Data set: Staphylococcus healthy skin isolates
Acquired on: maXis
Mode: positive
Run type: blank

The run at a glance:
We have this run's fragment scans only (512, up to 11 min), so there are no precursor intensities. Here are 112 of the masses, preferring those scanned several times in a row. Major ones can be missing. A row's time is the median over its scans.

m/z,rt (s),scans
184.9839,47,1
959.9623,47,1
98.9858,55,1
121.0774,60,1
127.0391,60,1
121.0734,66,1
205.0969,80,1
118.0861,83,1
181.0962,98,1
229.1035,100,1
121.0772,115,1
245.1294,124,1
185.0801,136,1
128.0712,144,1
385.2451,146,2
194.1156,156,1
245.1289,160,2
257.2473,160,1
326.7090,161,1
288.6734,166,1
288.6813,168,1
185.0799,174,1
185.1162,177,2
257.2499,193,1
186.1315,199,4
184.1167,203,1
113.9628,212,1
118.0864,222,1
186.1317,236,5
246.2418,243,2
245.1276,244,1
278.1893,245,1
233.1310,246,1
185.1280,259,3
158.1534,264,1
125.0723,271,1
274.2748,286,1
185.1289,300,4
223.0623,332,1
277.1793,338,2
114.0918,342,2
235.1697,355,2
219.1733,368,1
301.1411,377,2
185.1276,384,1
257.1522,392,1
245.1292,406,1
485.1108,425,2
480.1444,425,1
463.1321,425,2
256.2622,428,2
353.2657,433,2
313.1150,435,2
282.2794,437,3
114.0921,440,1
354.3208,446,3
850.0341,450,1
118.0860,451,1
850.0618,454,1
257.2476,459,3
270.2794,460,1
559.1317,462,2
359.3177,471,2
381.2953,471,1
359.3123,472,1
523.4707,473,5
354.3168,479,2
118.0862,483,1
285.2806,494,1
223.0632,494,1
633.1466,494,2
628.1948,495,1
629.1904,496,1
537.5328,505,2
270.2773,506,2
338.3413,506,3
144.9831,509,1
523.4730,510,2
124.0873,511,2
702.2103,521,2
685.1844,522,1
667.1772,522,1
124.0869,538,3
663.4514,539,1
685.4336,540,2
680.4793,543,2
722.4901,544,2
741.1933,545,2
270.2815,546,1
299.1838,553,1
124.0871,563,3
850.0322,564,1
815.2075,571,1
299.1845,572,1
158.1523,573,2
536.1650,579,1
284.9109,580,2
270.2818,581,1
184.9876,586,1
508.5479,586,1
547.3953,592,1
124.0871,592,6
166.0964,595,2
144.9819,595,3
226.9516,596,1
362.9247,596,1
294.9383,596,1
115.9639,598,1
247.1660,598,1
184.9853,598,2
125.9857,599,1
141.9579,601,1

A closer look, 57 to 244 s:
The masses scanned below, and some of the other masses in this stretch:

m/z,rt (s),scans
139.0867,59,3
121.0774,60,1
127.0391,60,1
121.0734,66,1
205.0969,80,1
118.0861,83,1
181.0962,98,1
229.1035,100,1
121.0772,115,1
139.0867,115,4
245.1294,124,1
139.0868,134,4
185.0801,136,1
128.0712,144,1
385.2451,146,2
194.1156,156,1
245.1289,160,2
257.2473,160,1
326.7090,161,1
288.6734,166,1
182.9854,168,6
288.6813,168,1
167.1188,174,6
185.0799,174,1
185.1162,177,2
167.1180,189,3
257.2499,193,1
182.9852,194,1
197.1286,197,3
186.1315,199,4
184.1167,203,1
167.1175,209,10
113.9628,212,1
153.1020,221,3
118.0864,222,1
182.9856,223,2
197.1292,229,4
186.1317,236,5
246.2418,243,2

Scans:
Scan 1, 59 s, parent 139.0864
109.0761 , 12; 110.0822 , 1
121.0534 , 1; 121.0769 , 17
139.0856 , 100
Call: C7H11N2O+; most likely C7H10N2O as [M+H]+. No structure assigned. Estimated probability 0.95.
Candidates for C7H10N2O [M+H]+, with the chance of each: 3-(2-methyl-1H-imidazol-5-yl)prop-2-en-1-ol, Cc1ncc(C=CCO)[nH]1, p=0.15 | 2-(6-methylpyrazin-2-yl)ethanol, Cc1cncc(CCO)n1, p=0.06 | (2,5-dimethylpyrimidin-4-yl)methanol, Cc1ncc(C)c(CO)n1, p=0.06 | not listed, p=0.73
Annotated peaks: 139.0856 precursor | 121.0769 C7H9N2+ (loss of H2O) | 109.0761 C6H9N2+ (loss of CH2O)

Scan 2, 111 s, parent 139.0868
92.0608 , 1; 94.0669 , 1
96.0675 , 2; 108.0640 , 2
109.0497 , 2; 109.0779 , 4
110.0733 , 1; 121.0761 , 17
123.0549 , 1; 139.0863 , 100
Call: C7H11N2O+; most likely C7H10N2O as [M+H]+. No structure assigned. Estimated probability 0.91.
Candidates for C7H10N2O [M+H]+, with the chance of each: 2-(3-methylpyrazin-2-yl)ethanol, Cc1nccnc1CCO, p=0.26 | 2-(6-methylpyrazin-2-yl)ethanol, Cc1cncc(CCO)n1, p=0.21 | 2-(5-methylpyrazin-2-yl)ethanol, Cc1cnc(CCO)cn1, p=0.05 | 3-(2-methyl-1H-imidazol-5-yl)prop-2-en-1-ol, Cc1ncc(C=CCO)[nH]1, p=0.03 | not listed, p=0.45
Annotated peaks: 139.0863 precursor | 123.0549 C6H7N2O+ (loss of CH4) | 121.0761 C7H9N2+ (loss of H2O) | 94.0669 C6H8N+ (loss of CH3NO)

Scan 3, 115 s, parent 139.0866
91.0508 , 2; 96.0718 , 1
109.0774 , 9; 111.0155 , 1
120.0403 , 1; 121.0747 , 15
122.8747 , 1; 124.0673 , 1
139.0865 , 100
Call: C7H11N2O+; most likely C7H10N2O as [M+H]+. No structure assigned. Estimated probability 0.90.
Candidates for C7H10N2O [M+H]+, with the chance of each: 2-(3-methylpyrazin-2-yl)ethanol, Cc1nccnc1CCO, p=0.26 | 2-(6-methylpyrazin-2-yl)ethanol, Cc1cncc(CCO)n1, p=0.21 | 2-(5-methylpyrazin-2-yl)ethanol, Cc1cnc(CCO)cn1, p=0.05 | 3-(2-methyl-1H-imidazol-5-yl)prop-2-en-1-ol, Cc1ncc(C=CCO)[nH]1, p=0.03 | not listed, p=0.45
Annotated peaks: 139.0865 precursor | 121.0747 C7H9N2+ (loss of H2O) | 109.0774 C6H9N2+ (loss of CH2O)

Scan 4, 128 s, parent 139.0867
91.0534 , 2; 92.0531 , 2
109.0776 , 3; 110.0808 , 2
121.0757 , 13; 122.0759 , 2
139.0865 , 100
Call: C7H11N2O+; most likely C7H10N2O as [M+H]+. No structure assigned. Estimated probability 0.90.
Candidates for C7H10N2O [M+H]+, with the chance of each: 2-(3-methylpyrazin-2-yl)ethanol, Cc1nccnc1CCO, p=0.26 | 2-(6-methylpyrazin-2-yl)ethanol, Cc1cncc(CCO)n1, p=0.21 | 2-(5-methylpyrazin-2-yl)ethanol, Cc1cnc(CCO)cn1, p=0.05 | 3-(2-methyl-1H-imidazol-5-yl)prop-2-en-1-ol, Cc1ncc(C=CCO)[nH]1, p=0.03 | not listed, p=0.45
Annotated peaks: 139.0865 precursor | 121.0757 C7H9N2+ (loss of H2O) | 109.0776 C6H9N2+ (loss of CH2O)

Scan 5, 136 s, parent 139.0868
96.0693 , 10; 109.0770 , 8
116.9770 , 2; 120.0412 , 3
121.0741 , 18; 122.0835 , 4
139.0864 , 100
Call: C7H11N2O+; most likely C7H10N2O as [M+H]+. No structure assigned. Estimated probability 0.90.
Candidates for C7H10N2O [M+H]+, with the chance of each: 2-(3-methylpyrazin-2-yl)ethanol, Cc1nccnc1CCO, p=0.26 | 2-(6-methylpyrazin-2-yl)ethanol, Cc1cncc(CCO)n1, p=0.21 | 2-(5-methylpyrazin-2-yl)ethanol, Cc1cnc(CCO)cn1, p=0.05 | 3-(2-methyl-1H-imidazol-5-yl)prop-2-en-1-ol, Cc1ncc(C=CCO)[nH]1, p=0.03 | not listed, p=0.45
Annotated peaks: 139.0864 precursor | 121.0741 C7H9N2+ (loss of H2O) | 109.0770 C6H9N2+ (loss of CH2O)

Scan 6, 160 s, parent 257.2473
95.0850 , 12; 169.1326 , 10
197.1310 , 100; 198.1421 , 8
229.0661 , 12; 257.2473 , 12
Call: Ion formula probably C16H33O2+. Some main peaks are unassigned, so the spectrum may be mixed.

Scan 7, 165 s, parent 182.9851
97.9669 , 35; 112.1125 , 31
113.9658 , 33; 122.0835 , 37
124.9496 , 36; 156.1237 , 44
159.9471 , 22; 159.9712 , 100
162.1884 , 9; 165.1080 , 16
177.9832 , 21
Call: Reads as inorganic or metal-containing ion. This scan alone may not settle the call. Estimated probability 0.76.

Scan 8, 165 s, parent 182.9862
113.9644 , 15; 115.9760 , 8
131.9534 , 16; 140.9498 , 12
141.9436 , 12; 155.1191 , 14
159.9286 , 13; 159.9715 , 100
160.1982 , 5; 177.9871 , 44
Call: Reads as inorganic or metal-containing ion. This scan alone may not settle the call. Estimated probability 0.72.

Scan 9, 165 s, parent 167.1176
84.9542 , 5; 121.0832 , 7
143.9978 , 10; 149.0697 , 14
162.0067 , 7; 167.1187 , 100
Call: Ion formula probably C9H15N2O+.

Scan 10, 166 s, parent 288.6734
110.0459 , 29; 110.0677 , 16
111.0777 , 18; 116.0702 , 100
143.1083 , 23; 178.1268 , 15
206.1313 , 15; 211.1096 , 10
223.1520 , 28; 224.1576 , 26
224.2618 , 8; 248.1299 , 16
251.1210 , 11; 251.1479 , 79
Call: No formula scored well. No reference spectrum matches.

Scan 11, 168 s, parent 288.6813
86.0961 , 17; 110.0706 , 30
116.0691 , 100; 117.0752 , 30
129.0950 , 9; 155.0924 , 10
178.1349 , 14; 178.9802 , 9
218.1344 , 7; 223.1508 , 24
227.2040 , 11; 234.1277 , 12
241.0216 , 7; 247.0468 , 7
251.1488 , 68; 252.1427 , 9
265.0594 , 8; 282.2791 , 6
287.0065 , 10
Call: No formula scored well. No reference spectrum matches.

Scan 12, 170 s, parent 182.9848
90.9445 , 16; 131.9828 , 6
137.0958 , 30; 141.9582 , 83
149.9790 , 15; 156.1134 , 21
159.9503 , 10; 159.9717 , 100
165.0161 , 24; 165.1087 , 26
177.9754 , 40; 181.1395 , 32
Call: Reads as inorganic or metal-containing ion. This scan alone may not settle the call. Estimated probability 0.73.

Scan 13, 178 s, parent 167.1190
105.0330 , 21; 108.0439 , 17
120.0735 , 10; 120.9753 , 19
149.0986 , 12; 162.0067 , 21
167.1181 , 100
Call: Composition C9H15N2O+; not identified further. This scan alone may not settle the call.

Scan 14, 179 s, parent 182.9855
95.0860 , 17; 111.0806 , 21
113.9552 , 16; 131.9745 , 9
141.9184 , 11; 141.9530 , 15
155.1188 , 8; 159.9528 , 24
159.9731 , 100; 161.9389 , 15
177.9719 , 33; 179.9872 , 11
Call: Reads as inorganic or metal-containing ion. This scan alone may not settle the call. Estimated probability 0.76.

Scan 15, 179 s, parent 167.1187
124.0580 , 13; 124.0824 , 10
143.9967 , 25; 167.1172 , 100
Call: Composition C9H15N2O+; not identified further. This scan alone may not settle the call.

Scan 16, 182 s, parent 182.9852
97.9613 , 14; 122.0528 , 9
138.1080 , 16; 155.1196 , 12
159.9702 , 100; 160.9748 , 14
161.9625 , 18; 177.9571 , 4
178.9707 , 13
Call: Reads as inorganic or metal-containing ion. This scan alone may not settle the call. Estimated probability 0.73.

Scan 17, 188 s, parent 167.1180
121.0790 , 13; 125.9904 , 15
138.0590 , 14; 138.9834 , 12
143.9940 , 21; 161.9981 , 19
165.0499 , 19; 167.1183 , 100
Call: Composition C9H15N2O+; not identified further. This scan alone may not settle the call.

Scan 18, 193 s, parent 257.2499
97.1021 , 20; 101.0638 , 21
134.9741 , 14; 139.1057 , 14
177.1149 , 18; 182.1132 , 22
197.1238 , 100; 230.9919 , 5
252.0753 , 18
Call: Ion formula probably C16H33O2+. This scan alone may not settle the call. Some main peaks are unassigned, so the spectrum may be mixed.

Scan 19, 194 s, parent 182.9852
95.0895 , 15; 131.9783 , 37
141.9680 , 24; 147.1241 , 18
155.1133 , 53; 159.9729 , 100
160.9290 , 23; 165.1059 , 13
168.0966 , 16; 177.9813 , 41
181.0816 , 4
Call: Reads as inorganic or metal-containing ion. This scan alone may not settle the call. Estimated probability 0.74.

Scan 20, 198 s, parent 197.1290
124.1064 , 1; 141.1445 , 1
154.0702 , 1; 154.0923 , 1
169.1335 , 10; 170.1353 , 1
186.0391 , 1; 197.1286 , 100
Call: C10H17N2O2+; most likely C10H16N2O2 as [M+H]+. No structure assigned. This scan alone may not settle the call. Estimated probability 0.71.
Candidates for C10H16N2O2 [M+H]+, with the chance of each: CCCC1NC(=O)C2CCCN2C1=O, p=0.08 | 1-cyclopropyl-3-propan-2-ylpiperazine-2,5-dione, CC(C)C1NC(=O)CN(C2CC2)C1=O, p=0.03 | 3-ethyl-1-(2-methylcyclopropyl)piperazine-2,5-dione, CCC1NC(=O)CN(C2CC2C)C1=O, p=0.03 | not listed, p=0.86
Annotated peaks: 197.1286 precursor | 169.1335 C9H17N2O+ (loss of CO)

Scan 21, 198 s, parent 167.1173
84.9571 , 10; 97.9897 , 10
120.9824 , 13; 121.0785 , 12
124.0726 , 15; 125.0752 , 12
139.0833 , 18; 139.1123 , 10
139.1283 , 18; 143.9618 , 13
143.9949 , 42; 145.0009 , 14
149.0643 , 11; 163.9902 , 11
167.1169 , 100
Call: Ion formula probably C9H15N2O+. The call may need more than this one scan. Some main peaks are unassigned, so the spectrum may be mixed.

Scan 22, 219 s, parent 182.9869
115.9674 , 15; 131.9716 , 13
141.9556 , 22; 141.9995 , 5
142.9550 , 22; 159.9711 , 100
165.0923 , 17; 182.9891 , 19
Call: Reads as inorganic or metal-containing ion. Estimated probability 0.80.

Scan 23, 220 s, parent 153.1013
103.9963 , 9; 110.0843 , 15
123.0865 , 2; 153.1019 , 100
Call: Ion formula probably C8H13N2O+. Estimated probability 0.51.

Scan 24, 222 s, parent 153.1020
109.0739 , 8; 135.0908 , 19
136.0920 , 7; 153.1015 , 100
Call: C8H13N2O+; most likely C8H12N2O as [M+H]+. No structure assigned. Estimated probability 0.91.
Candidates for C8H12N2O [M+H]+, with the chance of each: 1-(6,7-dihydro-5H-pyrrolo[1,2-a]imidazol-2-yl)ethanol, CC(O)c1cn2c(n1)CCC2, p=0.28 | 1-(6,7-dihydro-5H-pyrrolo[1,2-a]imidazol-3-yl)ethanol, CC(O)c1cnc2n1CCC2, p=0.07 | not listed, p=0.65
Annotated peaks: 153.1015 precursor | 135.0908 C8H11N2+ (loss of H2O)

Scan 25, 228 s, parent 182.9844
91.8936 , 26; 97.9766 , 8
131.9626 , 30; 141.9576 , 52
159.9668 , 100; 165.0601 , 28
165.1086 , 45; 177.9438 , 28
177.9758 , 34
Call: Reads as inorganic or metal-containing ion. This scan alone may not settle the call. Estimated probability 0.78.

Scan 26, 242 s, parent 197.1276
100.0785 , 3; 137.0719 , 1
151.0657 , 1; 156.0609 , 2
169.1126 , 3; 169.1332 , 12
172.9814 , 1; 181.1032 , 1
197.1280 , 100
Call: Ion formula probably C10H17N2O2+. Estimated probability 0.73.
Annotated peaks: 197.1280 precursor | 169.1332 C9H17N2O+ (loss of CO) | 137.0719 C7H9N2O+ (loss of C3H8O)

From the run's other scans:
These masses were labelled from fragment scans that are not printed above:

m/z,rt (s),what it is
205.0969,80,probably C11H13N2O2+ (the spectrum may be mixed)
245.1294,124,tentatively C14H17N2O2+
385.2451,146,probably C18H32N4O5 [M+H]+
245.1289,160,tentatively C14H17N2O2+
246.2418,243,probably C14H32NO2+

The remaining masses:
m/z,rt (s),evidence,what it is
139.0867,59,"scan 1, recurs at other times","probably C7H10N2O [M+H]+ (perhaps background, or a peak's tail)"
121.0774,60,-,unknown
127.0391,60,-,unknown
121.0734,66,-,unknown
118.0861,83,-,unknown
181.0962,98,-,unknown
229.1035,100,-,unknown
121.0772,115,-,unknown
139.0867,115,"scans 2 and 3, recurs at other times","probably C7H10N2O [M+H]+ (perhaps background, or a peak's tail)"
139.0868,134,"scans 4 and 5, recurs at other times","probably C7H10N2O [M+H]+ (perhaps background, or a peak's tail)"
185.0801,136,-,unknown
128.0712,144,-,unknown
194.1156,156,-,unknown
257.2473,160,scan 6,tentatively C16H33O2+ (the spectrum may be mixed)
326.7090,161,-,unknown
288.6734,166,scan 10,unknown
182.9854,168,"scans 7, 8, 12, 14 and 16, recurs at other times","probably an inorganic or metal-containing ion (perhaps background, or a peak's tail)"
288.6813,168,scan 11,unknown
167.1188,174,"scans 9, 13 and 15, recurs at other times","tentatively C9H15N2O+ (perhaps background, or a peak's tail)"
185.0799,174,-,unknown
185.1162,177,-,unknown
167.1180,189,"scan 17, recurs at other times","probably C9H15N2O+ (perhaps background, or a peak's tail)"
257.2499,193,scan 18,tentatively C16H33O2+ (the spectrum may be mixed)
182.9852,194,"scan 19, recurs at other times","probably an inorganic or metal-containing ion (perhaps background, or a peak's tail)"
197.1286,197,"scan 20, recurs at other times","probably C10H16N2O2 [M+H]+ (perhaps background, or a peak's tail)"
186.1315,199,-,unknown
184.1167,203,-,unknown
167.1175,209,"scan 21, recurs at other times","tentatively C9H15N2O+ (the spectrum may be mixed) (perhaps background, or a peak's tail)"
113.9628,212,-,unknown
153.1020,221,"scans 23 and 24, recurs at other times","probably C8H12N2O [M+H]+ (perhaps background, or a peak's tail)"
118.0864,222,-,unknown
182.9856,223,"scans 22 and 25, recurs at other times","probably an inorganic or metal-containing ion (perhaps background, or a peak's tail)"
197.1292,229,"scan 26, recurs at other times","tentatively C10H17N2O2+ (perhaps background, or a peak's tail)"
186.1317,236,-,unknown